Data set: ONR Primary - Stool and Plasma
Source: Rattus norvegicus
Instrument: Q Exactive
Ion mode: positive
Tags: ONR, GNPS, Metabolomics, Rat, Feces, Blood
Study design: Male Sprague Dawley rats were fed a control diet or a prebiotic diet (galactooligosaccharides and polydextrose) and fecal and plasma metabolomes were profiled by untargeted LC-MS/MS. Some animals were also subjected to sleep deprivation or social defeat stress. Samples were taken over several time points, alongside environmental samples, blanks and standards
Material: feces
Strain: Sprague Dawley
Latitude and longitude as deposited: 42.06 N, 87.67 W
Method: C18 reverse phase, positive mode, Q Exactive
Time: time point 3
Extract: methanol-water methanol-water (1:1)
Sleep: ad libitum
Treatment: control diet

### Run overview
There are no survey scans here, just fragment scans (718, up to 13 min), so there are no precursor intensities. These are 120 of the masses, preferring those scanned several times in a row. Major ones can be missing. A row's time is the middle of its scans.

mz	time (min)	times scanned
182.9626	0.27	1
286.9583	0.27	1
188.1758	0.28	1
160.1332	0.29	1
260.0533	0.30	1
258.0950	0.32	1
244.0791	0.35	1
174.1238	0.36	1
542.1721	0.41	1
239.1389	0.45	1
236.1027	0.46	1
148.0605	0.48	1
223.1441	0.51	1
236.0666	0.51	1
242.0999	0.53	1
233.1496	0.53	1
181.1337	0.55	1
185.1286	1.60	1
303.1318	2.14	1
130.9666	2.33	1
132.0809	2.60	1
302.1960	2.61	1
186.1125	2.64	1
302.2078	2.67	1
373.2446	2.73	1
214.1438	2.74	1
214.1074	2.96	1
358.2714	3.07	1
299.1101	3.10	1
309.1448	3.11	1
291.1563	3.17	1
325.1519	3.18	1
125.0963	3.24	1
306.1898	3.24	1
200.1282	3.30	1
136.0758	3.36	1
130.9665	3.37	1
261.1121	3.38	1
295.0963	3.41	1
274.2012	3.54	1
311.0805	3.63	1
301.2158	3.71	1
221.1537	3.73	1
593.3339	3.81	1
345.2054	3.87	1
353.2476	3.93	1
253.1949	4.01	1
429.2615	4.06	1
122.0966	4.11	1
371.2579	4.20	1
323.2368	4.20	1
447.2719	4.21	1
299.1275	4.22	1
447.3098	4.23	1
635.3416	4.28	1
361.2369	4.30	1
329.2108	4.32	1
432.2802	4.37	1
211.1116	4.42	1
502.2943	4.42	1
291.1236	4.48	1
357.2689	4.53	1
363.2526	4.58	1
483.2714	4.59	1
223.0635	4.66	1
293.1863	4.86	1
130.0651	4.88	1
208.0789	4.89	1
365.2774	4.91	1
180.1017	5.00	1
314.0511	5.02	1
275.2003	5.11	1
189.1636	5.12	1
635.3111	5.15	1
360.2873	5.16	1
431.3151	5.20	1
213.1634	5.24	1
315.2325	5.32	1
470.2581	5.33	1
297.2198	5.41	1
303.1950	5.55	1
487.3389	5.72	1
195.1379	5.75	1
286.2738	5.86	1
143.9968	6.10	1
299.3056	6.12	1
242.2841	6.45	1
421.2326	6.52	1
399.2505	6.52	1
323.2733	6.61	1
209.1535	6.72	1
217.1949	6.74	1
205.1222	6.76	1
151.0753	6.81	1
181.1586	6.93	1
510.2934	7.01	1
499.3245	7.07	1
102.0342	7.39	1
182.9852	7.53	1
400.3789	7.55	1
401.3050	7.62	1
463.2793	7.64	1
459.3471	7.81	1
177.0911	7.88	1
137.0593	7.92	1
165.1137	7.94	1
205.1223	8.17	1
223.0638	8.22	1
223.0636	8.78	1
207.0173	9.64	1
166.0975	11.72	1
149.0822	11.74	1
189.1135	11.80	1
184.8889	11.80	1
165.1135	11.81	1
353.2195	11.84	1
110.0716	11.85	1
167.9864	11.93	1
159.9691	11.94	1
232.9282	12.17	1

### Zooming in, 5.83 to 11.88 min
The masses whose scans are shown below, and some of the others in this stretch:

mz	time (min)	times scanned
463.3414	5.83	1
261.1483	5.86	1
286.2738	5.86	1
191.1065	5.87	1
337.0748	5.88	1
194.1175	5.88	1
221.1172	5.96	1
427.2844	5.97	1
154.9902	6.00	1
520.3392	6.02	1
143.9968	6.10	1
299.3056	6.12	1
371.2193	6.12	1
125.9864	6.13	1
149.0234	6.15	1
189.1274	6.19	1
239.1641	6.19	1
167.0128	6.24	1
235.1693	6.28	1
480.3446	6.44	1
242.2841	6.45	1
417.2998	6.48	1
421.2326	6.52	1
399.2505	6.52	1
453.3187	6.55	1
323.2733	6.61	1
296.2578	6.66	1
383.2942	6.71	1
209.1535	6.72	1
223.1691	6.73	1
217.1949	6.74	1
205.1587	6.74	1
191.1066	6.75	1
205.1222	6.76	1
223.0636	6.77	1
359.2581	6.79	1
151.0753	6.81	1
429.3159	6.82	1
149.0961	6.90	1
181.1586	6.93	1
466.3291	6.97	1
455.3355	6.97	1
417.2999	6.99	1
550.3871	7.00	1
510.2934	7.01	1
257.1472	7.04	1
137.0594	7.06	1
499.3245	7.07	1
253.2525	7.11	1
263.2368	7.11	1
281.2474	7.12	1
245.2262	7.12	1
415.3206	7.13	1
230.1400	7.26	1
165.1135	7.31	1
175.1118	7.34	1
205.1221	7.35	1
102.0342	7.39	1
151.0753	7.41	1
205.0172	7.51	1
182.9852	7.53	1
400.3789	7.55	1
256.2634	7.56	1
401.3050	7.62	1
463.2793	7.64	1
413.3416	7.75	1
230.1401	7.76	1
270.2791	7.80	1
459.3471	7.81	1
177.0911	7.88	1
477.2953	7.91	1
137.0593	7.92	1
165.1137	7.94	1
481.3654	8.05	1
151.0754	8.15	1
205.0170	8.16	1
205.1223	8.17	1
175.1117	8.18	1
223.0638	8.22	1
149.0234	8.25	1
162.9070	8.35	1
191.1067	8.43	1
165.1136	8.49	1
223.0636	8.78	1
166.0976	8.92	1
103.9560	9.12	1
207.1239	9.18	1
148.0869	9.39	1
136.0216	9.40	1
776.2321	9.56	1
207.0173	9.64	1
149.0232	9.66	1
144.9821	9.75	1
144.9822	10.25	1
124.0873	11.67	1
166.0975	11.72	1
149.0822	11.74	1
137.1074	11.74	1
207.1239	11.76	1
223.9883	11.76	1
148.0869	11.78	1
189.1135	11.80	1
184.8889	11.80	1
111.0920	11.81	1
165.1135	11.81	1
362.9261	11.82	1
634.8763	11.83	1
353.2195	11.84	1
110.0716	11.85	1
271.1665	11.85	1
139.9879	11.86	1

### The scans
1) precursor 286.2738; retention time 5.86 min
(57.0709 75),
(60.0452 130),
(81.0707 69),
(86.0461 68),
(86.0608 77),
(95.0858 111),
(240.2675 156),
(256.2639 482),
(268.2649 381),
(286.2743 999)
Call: Likely formula C17H35NO2 ([M+H]+, ion C17H36NO2+).
Peak assignments:
- 286.2743: C17H36NO2+ precursor
- 268.2649: C17H34NO+ (loss of H2O)
- 256.2639: C16H34NO+ (loss of CH2O)
- 95.0858: C7H11+
- 86.0608: C4H8NO+
- 81.0707: C6H9+
- 60.0452: C2H6NO+
- 57.0709: C4H9+
Structure candidates for C17H35NO2 [M+H]+, most likely first:
- 3-dehydro-15-methylhexadecasphinganine, CC(C)CCCCCCCCCCCC(=O)C(N)CO: 0.15
- 2-amino-1-hydroxyheptadecan-3-one, CCCCCCCCCCCCCCC(=O)C(N)CO: 0.07
- none of these: 0.78

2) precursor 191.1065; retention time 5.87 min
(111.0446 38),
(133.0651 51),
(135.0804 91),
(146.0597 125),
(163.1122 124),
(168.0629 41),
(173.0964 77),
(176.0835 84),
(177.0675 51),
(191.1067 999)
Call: Composition C12H15O2+; not identified further.
Peak assignments:
- 191.1067: C12H15O2+ precursor
- 176.0835: C11H12O2+•
- 173.0964: C12H13O+ (loss of H2O)
- 163.1122: C11H15O+ (loss of CO)
- 135.0804: C9H11O+ (loss of C3H4O)
- 133.0651: C9H9O+ (loss of C3H6O)
- 111.0446: C6H7O2+ (loss of C6H8)

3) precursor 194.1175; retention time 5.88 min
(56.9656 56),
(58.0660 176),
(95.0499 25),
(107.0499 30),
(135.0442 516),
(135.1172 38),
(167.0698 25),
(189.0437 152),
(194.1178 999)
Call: Tentatively (4-carboxyphenyl)methyl-trimethylazanium, C[N+](C)(C)Cc1ccc(C(=O)O)cc1 (C11H16NO2, [M]+).
Peak assignments:
- 194.1178: C11H16NO2+ precursor
- 135.1172: C10H15+ (loss of CHNO2)
- 135.0442: C8H7O2+ (loss of C3H9N)
- 107.0499: C7H7O+ (loss of C4H9NO)
- 95.0499: C6H7O+ (loss of C5H9NO)
- 58.0660: C3H8N+
Structure candidates for C11H16NO2 [M]+, most likely first:
- (4-carboxyphenyl)methyl-trimethylazanium, C[N+](C)(C)Cc1ccc(C(=O)O)cc1: 0.55
- (3-carboxyphenyl)methyl-trimethylazanium, C[N+](C)(C)Cc1cccc(C(=O)O)c1: 0.06
- none of these: 0.39

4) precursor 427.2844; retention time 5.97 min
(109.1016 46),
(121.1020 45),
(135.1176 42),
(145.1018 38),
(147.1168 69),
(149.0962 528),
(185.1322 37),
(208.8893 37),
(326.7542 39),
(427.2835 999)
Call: Tentative composition C27H39O4+.
Peak assignments:
- 427.2835: C27H39O4+ precursor
- 185.1322: C14H17+
- 149.0962: C10H13O+
- 147.1168: C11H15+
- 145.1018: C11H13+
- 135.1176: C10H15+
- 121.1020: C9H13+
- 109.1016: C8H13+
Structure candidates for C27H38O4 [M+H]+, most likely first:
- CC(=CCCC(C)=CCCC(C)=CC(=O)CC(C)=CCc1cc(O)cc(C)c1O)CO: 0.13
- CC(C)=CCCC(C)=CCOC(=O)CCC(=O)OC=CC(C)c1cccc(C(C)C)c1: 0.09
- none of these: 0.78

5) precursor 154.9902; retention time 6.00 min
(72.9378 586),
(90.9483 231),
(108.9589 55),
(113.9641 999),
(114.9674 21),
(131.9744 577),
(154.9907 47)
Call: Reads as inorganic or metal-containing ion.

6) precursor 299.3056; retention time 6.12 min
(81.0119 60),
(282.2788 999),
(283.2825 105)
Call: [M+H]+ of C18H38N2O; probably N-(4-aminobutyl)tetradecanamide, CCCCCCCCCCCCCC(=O)NCCCCN or a near isomer.
Peak assignments:
- 282.2788: C18H36NO+ (loss of NH3)
Structure candidates for C18H38N2O [M+H]+, most likely first:
- N-(4-aminobutyl)tetradecanamide, CCCCCCCCCCCCCC(=O)NCCCCN: 0.09
- N-(2-aminoethyl)hexadecanamide, CCCCCCCCCCCCCCCC(=O)NCCN: 0.08
- none of these: 0.83

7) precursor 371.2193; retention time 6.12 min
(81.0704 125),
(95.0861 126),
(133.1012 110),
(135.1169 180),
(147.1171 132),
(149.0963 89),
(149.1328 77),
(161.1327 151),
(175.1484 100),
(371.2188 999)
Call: Likely formula C21H32O4 ([M+Na]+, ion C21H32NaO4+).
Peak assignments:
- 371.2188: C21H32NaO4+ precursor
- 175.1484: C13H19+
- 161.1327: C12H17+
- 149.1328: C11H17+
- 149.0963: C10H13O+
- 147.1171: C11H15+
- 135.1169: C10H15+
- 133.1012: C10H13+
- 95.0861: C7H11+
- 81.0704: C6H9+
Structure candidates for C21H32O4 [M+Na]+, most likely first:
- Alfadolone, CC12CC(=O)C3C(CCC4CC(O)CCC43C)C1CCC2C(=O)CO: 0.45
- 17alpha,21-Dihydroxypregnenolone, CC12CCC(O)CC1=CCC1C2CCC2(C)C1CCC2(O)C(=O)CO: 0.04
- none of these: 0.51

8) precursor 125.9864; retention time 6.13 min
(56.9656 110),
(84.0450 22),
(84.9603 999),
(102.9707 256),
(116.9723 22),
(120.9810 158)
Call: Reads as calcium adduct ion (CaC3H4NO2+).

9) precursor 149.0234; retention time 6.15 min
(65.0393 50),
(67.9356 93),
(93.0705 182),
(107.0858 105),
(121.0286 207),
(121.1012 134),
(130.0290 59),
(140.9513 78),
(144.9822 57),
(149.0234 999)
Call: Tentative composition C8H5O3+.

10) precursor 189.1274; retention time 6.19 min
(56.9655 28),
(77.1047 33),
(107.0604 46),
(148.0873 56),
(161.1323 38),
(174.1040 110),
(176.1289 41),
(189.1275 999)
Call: Composition C13H17O+; not identified further.

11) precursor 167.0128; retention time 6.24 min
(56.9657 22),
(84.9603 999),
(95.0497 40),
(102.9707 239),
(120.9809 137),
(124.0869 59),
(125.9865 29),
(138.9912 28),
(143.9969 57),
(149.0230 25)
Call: Reads as inorganic or metal-containing ion.

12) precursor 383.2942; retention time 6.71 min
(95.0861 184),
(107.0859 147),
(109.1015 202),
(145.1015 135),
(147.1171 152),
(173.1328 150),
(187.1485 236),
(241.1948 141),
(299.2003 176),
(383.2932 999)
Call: Composition C26H39O2+; not identified further.
Peak assignments:
- 383.2932: C26H39O2+ precursor
- 299.2003: C20H27O2+ (loss of C6H12)
- 241.1948: C18H25+
- 187.1485: C14H19+
- 173.1328: C13H17+
- 147.1171: C11H15+
- 145.1015: C11H13+
- 109.1015: C8H13+
- 107.0859: C8H11+
- 95.0861: C7H11+
Structure candidates for C26H42O4 [M+H-2H2O]+, most likely first:
- CC=C1C(O)C2C(CCC3(C)C(C(C)CCC(=O)O)CCC23)C2(C)CCC(O)CC12: 0.13
- COC(=O)C(C)C1CCC2(C)C3=C(CC(O)C12C)C1(C)CCC(O)C(C)(C)C1CC3: 0.05
- none of these: 0.82

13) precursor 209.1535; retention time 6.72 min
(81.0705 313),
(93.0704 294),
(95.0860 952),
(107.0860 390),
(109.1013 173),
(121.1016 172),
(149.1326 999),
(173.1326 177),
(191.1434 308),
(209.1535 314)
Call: Composition C13H21O2+; not identified further.
Peak assignments:
- 209.1535: C13H21O2+ precursor
- 191.1434: C13H19O+ (loss of H2O)
- 173.1326: C13H17+ (loss of 2 H2O)
- 149.1326: C11H17+ (loss of C2H4O2)
- 121.1016: C9H13+ (loss of C4H8O2)
- 109.1013: C8H13+
- 107.0860: C8H11+
- 95.0860: C7H11+
- 93.0704: C7H9+
- 81.0705: C6H9+

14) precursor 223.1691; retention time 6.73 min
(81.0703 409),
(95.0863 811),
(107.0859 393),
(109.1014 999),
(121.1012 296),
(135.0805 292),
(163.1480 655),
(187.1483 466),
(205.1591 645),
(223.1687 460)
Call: Composition C14H23O2+; not identified further.
Peak assignments:
- 223.1687: C14H23O2+ precursor
- 205.1591: C14H21O+ (loss of H2O)
- 187.1483: C14H19+ (loss of 2 H2O)
- 163.1480: C12H19+ (loss of C2H4O2)
- 135.0805: C9H11O+ (loss of C5H12O)
- 121.1012: C9H13+
- 109.1014: C8H13+
- 107.0859: C8H11+
- 95.0863: C7H11+
- 81.0703: C6H9+
Structure candidates for C14H22O2 [M+H]+, most likely first:
- CC12CCC3CCCCC3(C)C1CC(=O)O2: 0.12
- 13-ethyl-1-oxacyclotrideca-6,9-dien-2-one, CCC1CCC=CCC=CCCCC(=O)O1: 0.06
- 2,6,6-trimethyl-8-oxatricyclo[5.4.1.01,5]dodecan-9-one, CC1CCC2C(C)(C)C3CC12CCC(=O)O3: 0.05
- none of these: 0.77

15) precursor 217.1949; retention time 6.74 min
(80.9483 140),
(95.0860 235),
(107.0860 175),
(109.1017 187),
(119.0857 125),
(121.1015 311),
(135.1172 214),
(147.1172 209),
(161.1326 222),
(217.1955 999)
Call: Composition C16H25+; not identified further.
Peak assignments:
- 217.1955: C16H25+ precursor
- 161.1326: C12H17+ (loss of C4H8)
- 147.1172: C11H15+ (loss of C5H10)
- 135.1172: C10H15+ (loss of C6H10)
- 121.1015: C9H13+ (loss of C7H12)
- 119.0857: C9H11+ (loss of C7H14)
- 109.1017: C8H13+
- 107.0860: C8H11+
- 95.0860: C7H11+

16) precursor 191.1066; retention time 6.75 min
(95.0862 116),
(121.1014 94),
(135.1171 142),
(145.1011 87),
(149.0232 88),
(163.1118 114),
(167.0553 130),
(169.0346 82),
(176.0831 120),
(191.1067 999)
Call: Composition C12H15O2+; not identified further.
Peak assignments:
- 191.1067: C12H15O2+ precursor
- 176.0831: C11H12O2+•
- 163.1118: C11H15O+ (loss of CO)
- 145.1011: C11H13+ (loss of CH2O2)
- 135.1171: C10H15+ (loss of C2O2)
- 121.1014: C9H13+ (loss of C3H2O2)
- 95.0862: C7H11+ (loss of C5H4O2)

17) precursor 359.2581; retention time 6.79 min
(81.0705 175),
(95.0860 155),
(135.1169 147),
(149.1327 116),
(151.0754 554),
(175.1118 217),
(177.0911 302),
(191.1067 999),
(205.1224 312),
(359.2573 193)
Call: Composition C23H35O3+; not identified further.
Peak assignments:
- 359.2573: C23H35O3+ precursor
- 205.1224: C13H17O2+
- 191.1067: C12H15O2+
- 177.0911: C11H13O2+
- 175.1118: C12H15O+
- 151.0754: C9H11O2+
- 149.1327: C11H17+
- 135.1169: C10H15+
- 95.0860: C7H11+
- 81.0705: C6H9+

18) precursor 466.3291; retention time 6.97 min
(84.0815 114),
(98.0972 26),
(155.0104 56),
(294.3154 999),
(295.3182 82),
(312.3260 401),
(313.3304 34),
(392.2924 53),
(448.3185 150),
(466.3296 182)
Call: Likely formula C23H48NO6P ([M+H]+, ion C23H49NO6P+). Likely class: Glycerophospholipids.
Peak assignments:
- 466.3296: C23H49NO6P+ precursor
- 448.3185: C23H47NO5P+ (loss of H2O)
- 392.2924: C20H43NO4P+ (loss of C3H6O2)
- 312.3260: C20H42NO+
- 294.3154: C20H40N+
- 155.0104: C3H8O5P+
- 84.0815: C5H10N+
Structure candidates for C23H48NO6P [M+H]+, most likely first:
- CCCCCCCCC=CCCCCCCCCNCCOP(=O)(O)OCC(O)CO (in silico): 0.09
- none of these: 0.91

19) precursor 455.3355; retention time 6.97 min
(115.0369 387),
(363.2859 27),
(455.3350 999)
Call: Likely formula C24H48O6 ([M+Na]+, ion C24H48NaO6+).
Peak assignments:
- 455.3350: C24H48NaO6+ precursor
- 115.0369: C3H8NaO3+

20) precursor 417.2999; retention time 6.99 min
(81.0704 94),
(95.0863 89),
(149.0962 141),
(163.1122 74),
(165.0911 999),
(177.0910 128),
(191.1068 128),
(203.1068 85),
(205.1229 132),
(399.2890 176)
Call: Composition C26H41O4+; not identified further.
Peak assignments:
- 399.2890: C26H39O3+ (loss of H2O)
- 205.1229: C13H17O2+
- 203.1068: C13H15O2+
- 191.1068: C12H15O2+
- 177.0910: C11H13O2+
- 165.0911: C10H13O2+
- 163.1122: C11H15O+
- 149.0962: C10H13O+
- 95.0863: C7H11+
- 81.0704: C6H9+

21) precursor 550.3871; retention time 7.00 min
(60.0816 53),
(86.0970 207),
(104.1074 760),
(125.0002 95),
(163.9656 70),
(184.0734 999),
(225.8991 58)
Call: Lipid: LPC 20:1 (C28H56NO7P, [M+H]+). The chain is known only by its carbons and double bonds.
Peak assignments:
- 184.0734: C5H15NO4P+
- 125.0002: C2H6O4P+
- 104.1074: C5H14NO+
- 86.0970: C5H12N+
- 60.0816: C3H10N+

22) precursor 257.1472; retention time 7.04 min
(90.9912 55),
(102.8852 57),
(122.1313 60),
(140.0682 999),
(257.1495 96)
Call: Tentative composition C10H22N2NaO4+.
Peak assignments:
- 257.1495: C10H22N2NaO4+ precursor
- 140.0682: C5H11NNaO2+

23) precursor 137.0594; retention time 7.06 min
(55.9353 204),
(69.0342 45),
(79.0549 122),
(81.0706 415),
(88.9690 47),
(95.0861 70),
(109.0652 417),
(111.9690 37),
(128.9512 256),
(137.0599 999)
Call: Composition C8H9O2+; not identified further.
Peak assignments:
- 137.0599: C8H9O2+ precursor
- 109.0652: C7H9O+ (loss of CO)
- 81.0706: C6H9+ (loss of C2O2)
- 79.0549: C6H7+ (loss of C2H2O2)
- 69.0342: C4H5O+ (loss of C4H4O)

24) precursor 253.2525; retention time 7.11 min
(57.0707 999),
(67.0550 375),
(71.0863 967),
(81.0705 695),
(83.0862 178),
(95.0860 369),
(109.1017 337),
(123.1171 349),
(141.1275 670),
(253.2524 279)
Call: Composition C17H33O+; not identified further.
Peak assignments:
- 253.2524: C17H33O+ precursor
- 141.1275: C9H17O+
- 123.1171: C9H15+
- 109.1017: C8H13+
- 95.0860: C7H11+
- 83.0862: C6H11+
- 81.0705: C6H9+
- 71.0863: C5H11+
- 67.0550: C5H7+
- 57.0707: C4H9+

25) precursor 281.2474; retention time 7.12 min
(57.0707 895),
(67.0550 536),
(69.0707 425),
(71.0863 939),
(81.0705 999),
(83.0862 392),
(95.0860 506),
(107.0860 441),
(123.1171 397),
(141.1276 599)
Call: Composition C18H33O2+; not identified further. Likely class: Fatty Acyls.
Peak assignments:
- 141.1276: C9H17O+
- 123.1171: C9H15+
- 107.0860: C8H11+
- 95.0860: C7H11+
- 83.0862: C6H11+
- 81.0705: C6H9+
- 71.0863: C5H11+
- 69.0707: C5H9+
- 67.0550: C5H7+
- 57.0707: C4H9+

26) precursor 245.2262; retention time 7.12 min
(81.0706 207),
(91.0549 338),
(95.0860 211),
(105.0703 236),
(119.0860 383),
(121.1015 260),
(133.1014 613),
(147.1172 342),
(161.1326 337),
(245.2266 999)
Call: Composition C18H29+; not identified further.
Peak assignments:
- 245.2266: C18H29+ precursor
- 161.1326: C12H17+ (loss of C6H12)
- 147.1172: C11H15+ (loss of C7H14)
- 133.1014: C10H13+
- 121.1015: C9H13+
- 119.0860: C9H11+
- 105.0703: C8H9+
- 95.0860: C7H11+
- 91.0549: C7H7+
- 81.0706: C6H9+

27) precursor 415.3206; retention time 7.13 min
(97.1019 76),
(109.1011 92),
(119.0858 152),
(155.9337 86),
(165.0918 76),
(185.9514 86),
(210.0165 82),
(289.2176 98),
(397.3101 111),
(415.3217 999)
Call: Composition C27H43O3+; not identified further.
Peak assignments:
- 415.3217: C27H43O3+ precursor
- 397.3101: C27H41O2+ (loss of H2O)
- 289.2176: C19H29O2+
- 165.0918: C10H13O2+
- 119.0858: C9H11+
- 109.1011: C8H13+
- 97.1019: C7H13+

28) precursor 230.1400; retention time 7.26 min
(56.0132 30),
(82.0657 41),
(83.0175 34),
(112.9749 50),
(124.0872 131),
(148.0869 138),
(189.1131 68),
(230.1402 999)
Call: Composition C12H16N5+; not identified further. Likely class: Diazines.
Peak assignments:
- 230.1402: C12H16N5+ precursor
- 189.1131: C10H13N4+ (loss of C2H3N)
- 148.0869: C8H10N3+ (loss of C4H6N2)
- 124.0872: C6H10N3+
- 82.0657: C5H8N+

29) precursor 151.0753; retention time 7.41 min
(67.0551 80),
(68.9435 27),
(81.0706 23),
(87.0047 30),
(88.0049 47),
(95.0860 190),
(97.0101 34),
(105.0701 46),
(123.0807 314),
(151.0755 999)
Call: Composition C9H11O2+; not identified further.
Peak assignments:
- 151.0755: C9H11O2+ precursor
- 123.0807: C8H11O+ (loss of CO)
- 105.0701: C8H9+ (loss of CH2O2)
- 95.0860: C7H11+ (loss of C2O2)
- 81.0706: C6H9+ (loss of C3H2O2)
- 67.0551: C5H7+ (loss of C4H4O2)
Structure candidates for C9H10O2 [M+H]+, most likely first:
- 2-Ethyl-4-(2-furanyl)-2-propenal, CCC(C=O)=Cc1ccco1: 0.12
- 2-methyl-3-(3-methylfuran-2-yl)prop-2-enal, CC(C=O)=Cc1occc1C: 0.06
- none of these: 0.82

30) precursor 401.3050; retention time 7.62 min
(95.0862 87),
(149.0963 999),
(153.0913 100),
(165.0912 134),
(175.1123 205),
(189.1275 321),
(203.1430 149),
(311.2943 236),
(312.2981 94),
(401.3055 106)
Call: Tentative composition C26H41O3+.
Peak assignments:
- 401.3055: C26H41O3+ precursor
- 203.1430: C14H19O+
- 189.1275: C13H17O+
- 175.1123: C12H15O+
- 165.0912: C10H13O2+
- 153.0913: C9H13O2+
- 149.0963: C10H13O+
- 95.0862: C7H11+

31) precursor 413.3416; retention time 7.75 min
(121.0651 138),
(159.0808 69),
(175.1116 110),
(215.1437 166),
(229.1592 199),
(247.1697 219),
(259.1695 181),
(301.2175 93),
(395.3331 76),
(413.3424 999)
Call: Composition C28H45O2+; not identified further.
Peak assignments:
- 413.3424: C28H45O2+ precursor
- 301.2175: C20H29O2+
- 259.1695: C17H23O2+
- 247.1697: C16H23O2+
- 229.1592: C16H21O+
- 215.1437: C15H19O+
- 175.1116: C12H15O+
- 159.0808: C11H11O+
- 121.0651: C8H9O+

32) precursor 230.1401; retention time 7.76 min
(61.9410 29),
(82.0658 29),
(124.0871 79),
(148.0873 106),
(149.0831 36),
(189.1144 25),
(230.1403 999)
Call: Composition C12H16N5+; not identified further. Likely class: Diazines.
Peak assignments:
- 230.1403: C12H16N5+ precursor
- 189.1144: C10H13N4+ (loss of C2H3N)
- 149.0831: C7H9N4+ (loss of C5H7N)
- 148.0873: C8H10N3+ (loss of C4H6N2)
- 124.0871: C6H10N3+
- 82.0658: C5H8N+

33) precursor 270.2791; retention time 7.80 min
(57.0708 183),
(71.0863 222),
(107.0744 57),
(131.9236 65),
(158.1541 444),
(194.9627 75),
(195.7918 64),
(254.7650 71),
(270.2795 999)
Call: Likely formula C17H35NO ([M+H]+, ion C17H36NO+).
Peak assignments:
- 270.2795: C17H36NO+ precursor
- 158.1541: C9H20NO+
- 71.0863: C5H11+
- 57.0708: C4H9+
Structure candidates for C17H35NO [M+H]+, most likely first:
- N,N-bis(2-ethylhexyl)formamide, CCCCC(CC)CN(C=O)CC(CC)CCCC: 0.28
- N,N-dioctylformamide, CCCCCCCCN(C=O)CCCCCCCC: 0.06
- N-octylnonanamide, CCCCCCCCNC(=O)CCCCCCCC: 0.04
- none of these: 0.62

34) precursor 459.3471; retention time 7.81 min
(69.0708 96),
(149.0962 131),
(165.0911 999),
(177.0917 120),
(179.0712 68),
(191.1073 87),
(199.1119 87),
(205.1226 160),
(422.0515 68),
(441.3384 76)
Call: Composition C29H47O4+; not identified further. Likely class: Prenol lipids.
Peak assignments:
- 441.3384: C29H45O3+ (loss of H2O)
- 205.1226: C13H17O2+
- 199.1119: C14H15O+
- 191.1073: C12H15O2+
- 179.0712: C10H11O3+
- 177.0917: C11H13O2+
- 165.0911: C10H13O2+
- 149.0962: C10H13O+
- 69.0708: C5H9+

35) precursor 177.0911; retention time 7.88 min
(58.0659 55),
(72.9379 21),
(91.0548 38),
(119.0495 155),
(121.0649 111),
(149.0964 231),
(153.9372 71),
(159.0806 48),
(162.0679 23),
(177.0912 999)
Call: Composition C11H13O2+; not identified further.
Peak assignments:
- 177.0912: C11H13O2+ precursor
- 159.0806: C11H11O+ (loss of H2O)
- 149.0964: C10H13O+ (loss of CO)
- 121.0649: C8H9O+ (loss of C3H4O)
- 119.0495: C8H7O+ (loss of C3H6O)
- 91.0548: C7H7+ (loss of C4H6O2)

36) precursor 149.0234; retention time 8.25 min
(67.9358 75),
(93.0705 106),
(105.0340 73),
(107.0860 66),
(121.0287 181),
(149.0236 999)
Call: Composition C8H5O3+; not identified further.
Peak assignments:
- 149.0236: C8H5O3+ precursor
- 121.0287: C7H5O2+ (loss of CO)
- 105.0340: C7H5O+ (loss of CO2)

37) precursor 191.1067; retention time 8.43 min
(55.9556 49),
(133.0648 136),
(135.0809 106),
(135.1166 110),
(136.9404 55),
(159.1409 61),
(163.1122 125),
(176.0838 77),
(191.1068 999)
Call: Composition C12H15O2+; not identified further.
Peak assignments:
- 191.1068: C12H15O2+ precursor
- 176.0838: C11H12O2+•
- 163.1122: C11H15O+ (loss of CO)
- 135.1166: C10H15+ (loss of C2O2)
- 135.0809: C9H11O+ (loss of C3H4O)
- 133.0648: C9H9O+ (loss of C3H6O)

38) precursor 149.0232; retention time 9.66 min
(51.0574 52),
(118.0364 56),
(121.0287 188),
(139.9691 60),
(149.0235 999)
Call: Composition C8H5O3+; not identified further.
Peak assignments:
- 149.0235: C8H5O3+ precursor
- 121.0287: C7H5O2+ (loss of CO)

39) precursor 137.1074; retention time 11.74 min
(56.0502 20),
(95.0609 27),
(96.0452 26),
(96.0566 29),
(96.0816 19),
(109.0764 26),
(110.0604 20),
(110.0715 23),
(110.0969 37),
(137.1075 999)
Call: Composition C8H13N2+; not identified further.
Peak assignments:
- 137.1075: C8H13N2+ precursor
- 110.0969: C7H12N+ (loss of HCN)
- 109.0764: C6H9N2+ (loss of C2H4)
- 96.0816: C6H10N+ (loss of C2H3N)
- 95.0609: C5H7N2+ (loss of C3H6)
- 56.0502: C3H6N+ (loss of C5H7N)

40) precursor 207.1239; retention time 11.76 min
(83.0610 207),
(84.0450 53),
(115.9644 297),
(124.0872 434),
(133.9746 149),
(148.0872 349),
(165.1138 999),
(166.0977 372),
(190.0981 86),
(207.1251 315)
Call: Composition C10H15N4O+; not identified further.
Peak assignments:
- 207.1251: C10H15N4O+ precursor
- 190.0981: C10H12N3O+ (loss of NH3)
- 166.0977: C8H12N3O+ (loss of C2H3N)
- 165.1138: C8H13N4+ (loss of C2H2O)
- 148.0872: C8H10N3+ (loss of C2H5NO)
- 124.0872: C6H10N3+ (loss of C4H5NO)
- 84.0450: C4H6NO+
- 83.0610: C4H7N2+

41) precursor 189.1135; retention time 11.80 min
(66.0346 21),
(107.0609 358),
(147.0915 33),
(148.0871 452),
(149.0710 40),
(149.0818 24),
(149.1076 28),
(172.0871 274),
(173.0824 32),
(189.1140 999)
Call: Composition C10H13N4+; not identified further.
Peak assignments:
- 189.1140: C10H13N4+ precursor
- 173.0824: C9H9N4+ (loss of CH4)
- 172.0871: C10H10N3+ (loss of NH3)
- 149.1076: C9H13N2+ (loss of CN2)
- 149.0818: C7H9N4+ (loss of C3H4)
- 148.0871: C8H10N3+ (loss of C2H3N)
- 147.0915: C9H11N2+ (loss of CH2N2)
- 107.0609: C6H7N2+ (loss of C4H6N2)
- 66.0346: C4H4N+

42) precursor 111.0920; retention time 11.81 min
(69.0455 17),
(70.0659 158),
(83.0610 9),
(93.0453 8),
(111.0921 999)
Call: Composition C6H11N2+; not identified further.
Peak assignments:
- 111.0921: C6H11N2+ precursor
- 83.0610: C4H7N2+ (loss of C2H4)
- 70.0659: C4H8N+ (loss of C2H3N)
- 69.0455: C3H5N2+ (loss of C3H6)

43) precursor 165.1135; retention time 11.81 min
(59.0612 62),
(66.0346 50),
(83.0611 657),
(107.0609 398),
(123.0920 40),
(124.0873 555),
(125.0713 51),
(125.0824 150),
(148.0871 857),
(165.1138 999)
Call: Composition C8H13N4+; not identified further.
Peak assignments:
- 165.1138: C8H13N4+ precursor
- 148.0871: C8H10N3+ (loss of NH3)
- 125.0824: C5H9N4+ (loss of C3H4)
- 124.0873: C6H10N3+ (loss of C2H3N)
- 123.0920: C7H11N2+ (loss of CH2N2)
- 107.0609: C6H7N2+ (loss of C2H6N2)
- 83.0611: C4H7N2+ (loss of C4H6N2)
- 66.0346: C4H4N+ (loss of C4H9N3)
- 59.0612: C2H7N2+

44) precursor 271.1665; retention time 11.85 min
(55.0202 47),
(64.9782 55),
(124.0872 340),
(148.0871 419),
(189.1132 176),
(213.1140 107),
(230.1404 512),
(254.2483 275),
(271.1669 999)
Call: Composition C14H19N6+; not identified further. This ion alone may not settle the call.
Peak assignments:
- 271.1669: C14H19N6+ precursor
- 230.1404: C12H16N5+ (loss of C2H3N)
- 213.1140: C12H13N4+ (loss of C2H6N2)
- 189.1132: C10H13N4+ (loss of C4H6N2)
- 148.0871: C8H10N3+
- 124.0872: C6H10N3+

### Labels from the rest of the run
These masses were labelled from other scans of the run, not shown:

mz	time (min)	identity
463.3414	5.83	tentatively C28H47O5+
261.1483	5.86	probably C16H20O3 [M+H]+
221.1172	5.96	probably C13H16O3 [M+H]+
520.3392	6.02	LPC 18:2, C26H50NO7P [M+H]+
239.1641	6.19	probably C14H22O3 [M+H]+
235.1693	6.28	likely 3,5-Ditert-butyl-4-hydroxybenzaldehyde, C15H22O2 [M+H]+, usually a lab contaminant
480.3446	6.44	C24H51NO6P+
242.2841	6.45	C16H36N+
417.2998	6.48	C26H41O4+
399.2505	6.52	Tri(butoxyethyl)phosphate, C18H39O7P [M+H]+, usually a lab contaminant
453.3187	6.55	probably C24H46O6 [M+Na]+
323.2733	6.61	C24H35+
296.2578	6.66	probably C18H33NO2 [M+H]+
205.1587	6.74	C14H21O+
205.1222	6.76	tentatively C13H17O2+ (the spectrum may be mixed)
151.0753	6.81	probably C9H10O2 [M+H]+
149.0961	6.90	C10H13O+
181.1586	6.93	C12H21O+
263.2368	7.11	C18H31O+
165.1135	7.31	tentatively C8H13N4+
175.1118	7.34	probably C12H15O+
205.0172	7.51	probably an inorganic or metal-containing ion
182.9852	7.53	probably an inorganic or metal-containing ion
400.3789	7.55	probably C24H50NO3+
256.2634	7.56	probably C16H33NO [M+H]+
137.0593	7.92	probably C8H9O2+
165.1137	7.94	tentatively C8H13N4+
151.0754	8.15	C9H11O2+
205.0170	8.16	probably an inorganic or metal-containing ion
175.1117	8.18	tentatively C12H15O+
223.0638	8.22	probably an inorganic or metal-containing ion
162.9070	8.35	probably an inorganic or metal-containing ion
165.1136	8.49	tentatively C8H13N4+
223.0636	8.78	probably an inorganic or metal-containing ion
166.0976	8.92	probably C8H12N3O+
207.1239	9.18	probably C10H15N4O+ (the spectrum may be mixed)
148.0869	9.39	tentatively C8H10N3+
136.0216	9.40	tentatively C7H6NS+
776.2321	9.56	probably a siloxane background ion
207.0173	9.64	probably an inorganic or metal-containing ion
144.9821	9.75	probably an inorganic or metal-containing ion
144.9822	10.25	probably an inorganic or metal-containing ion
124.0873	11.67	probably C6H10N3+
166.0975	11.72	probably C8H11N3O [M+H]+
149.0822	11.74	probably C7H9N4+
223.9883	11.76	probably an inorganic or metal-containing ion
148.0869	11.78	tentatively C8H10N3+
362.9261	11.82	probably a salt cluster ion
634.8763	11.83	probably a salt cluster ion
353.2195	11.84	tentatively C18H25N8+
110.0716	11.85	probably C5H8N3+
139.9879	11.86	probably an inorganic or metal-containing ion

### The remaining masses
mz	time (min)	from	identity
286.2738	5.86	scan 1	probably C17H35NO2 [M+H]+
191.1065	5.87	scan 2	C12H15O2+
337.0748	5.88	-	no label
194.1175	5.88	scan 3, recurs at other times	tentatively (4-carboxyphenyl)methyl-trimethylazanium, C11H16NO2 [M]+, usually a lab contaminant (perhaps background, or a peak's tail)
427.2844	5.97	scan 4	tentatively C27H39O4+
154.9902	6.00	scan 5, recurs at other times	probably an inorganic or metal-containing ion (perhaps background, or a peak's tail)
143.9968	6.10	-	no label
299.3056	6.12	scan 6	likely N-(4-aminobutyl)tetradecanamide or an isomer, C18H38N2O [M+H]+
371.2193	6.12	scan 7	probably C21H32O4 [M+Na]+
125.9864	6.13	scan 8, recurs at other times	probably a calcium adduct ion (perhaps background, or a peak's tail)
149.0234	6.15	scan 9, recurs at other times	tentatively C8H5O3+ (perhaps background, or a peak's tail)
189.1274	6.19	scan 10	probably C13H17O+
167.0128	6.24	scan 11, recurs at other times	probably an inorganic or metal-containing ion (perhaps background, or a peak's tail)
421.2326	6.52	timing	probably [M+Na]+ of the molecule that gives 399.2505 (Tri(butoxyethyl)phosphate), usually a lab contaminant
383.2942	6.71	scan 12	C26H39O2+
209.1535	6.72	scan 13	C13H21O2+
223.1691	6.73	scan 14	C14H23O2+
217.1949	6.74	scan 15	C16H25+
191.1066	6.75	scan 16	C12H15O2+
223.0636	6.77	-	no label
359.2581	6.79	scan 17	C23H35O3+
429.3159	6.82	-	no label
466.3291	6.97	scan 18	probably C23H48NO6P [M+H]+
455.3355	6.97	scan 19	probably C24H48O6 [M+Na]+
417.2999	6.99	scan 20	C26H41O4+
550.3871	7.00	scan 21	LPC 20:1, C28H56NO7P [M+H]+
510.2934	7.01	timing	probably [M+2Na-H]+ of the molecule that gives 466.3291 (C23H48NO6P)
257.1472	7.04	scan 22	tentatively C10H22N2NaO4+
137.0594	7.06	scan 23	C8H9O2+
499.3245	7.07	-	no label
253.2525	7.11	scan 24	C17H33O+
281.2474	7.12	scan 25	C18H33O2+
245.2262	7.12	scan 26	C18H29+
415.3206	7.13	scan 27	C27H43O3+
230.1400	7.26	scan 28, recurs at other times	C12H16N5+ (perhaps background, or a peak's tail)
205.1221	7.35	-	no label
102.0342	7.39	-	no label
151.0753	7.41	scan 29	C9H11O2+
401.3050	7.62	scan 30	tentatively C26H41O3+
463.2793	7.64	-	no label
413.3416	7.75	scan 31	C28H45O2+
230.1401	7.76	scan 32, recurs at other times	C12H16N5+ (perhaps background, or a peak's tail)
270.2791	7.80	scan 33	probably C17H35NO [M+H]+
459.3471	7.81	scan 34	C29H47O4+
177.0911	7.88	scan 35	C11H13O2+
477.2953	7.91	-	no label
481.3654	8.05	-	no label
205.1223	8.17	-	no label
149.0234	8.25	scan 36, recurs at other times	C8H5O3+ (perhaps background, or a peak's tail)
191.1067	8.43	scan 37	C12H15O2+
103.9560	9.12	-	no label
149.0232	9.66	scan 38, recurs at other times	C8H5O3+ (perhaps background, or a peak's tail)
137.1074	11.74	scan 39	C8H13N2+
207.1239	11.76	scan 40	C10H15N4O+
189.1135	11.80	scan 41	C10H13N4+
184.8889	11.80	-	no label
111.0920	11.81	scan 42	C6H11N2+
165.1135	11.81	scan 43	C8H13N4+
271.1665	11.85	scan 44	probably C14H19N6+

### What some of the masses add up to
- At 6.52 min, 2 masses probably come from one molecule, Tri(butoxyethyl)phosphate (C18H39O7P), usually a lab contaminant: 399.2505 [M+H]+ and 421.2326 [M+Na]+.
- At 6.97 min, 2 masses probably come from one molecule, C23H48NO6P: 466.3291 [M+H]+ and 510.2934 [M+2Na-H]+.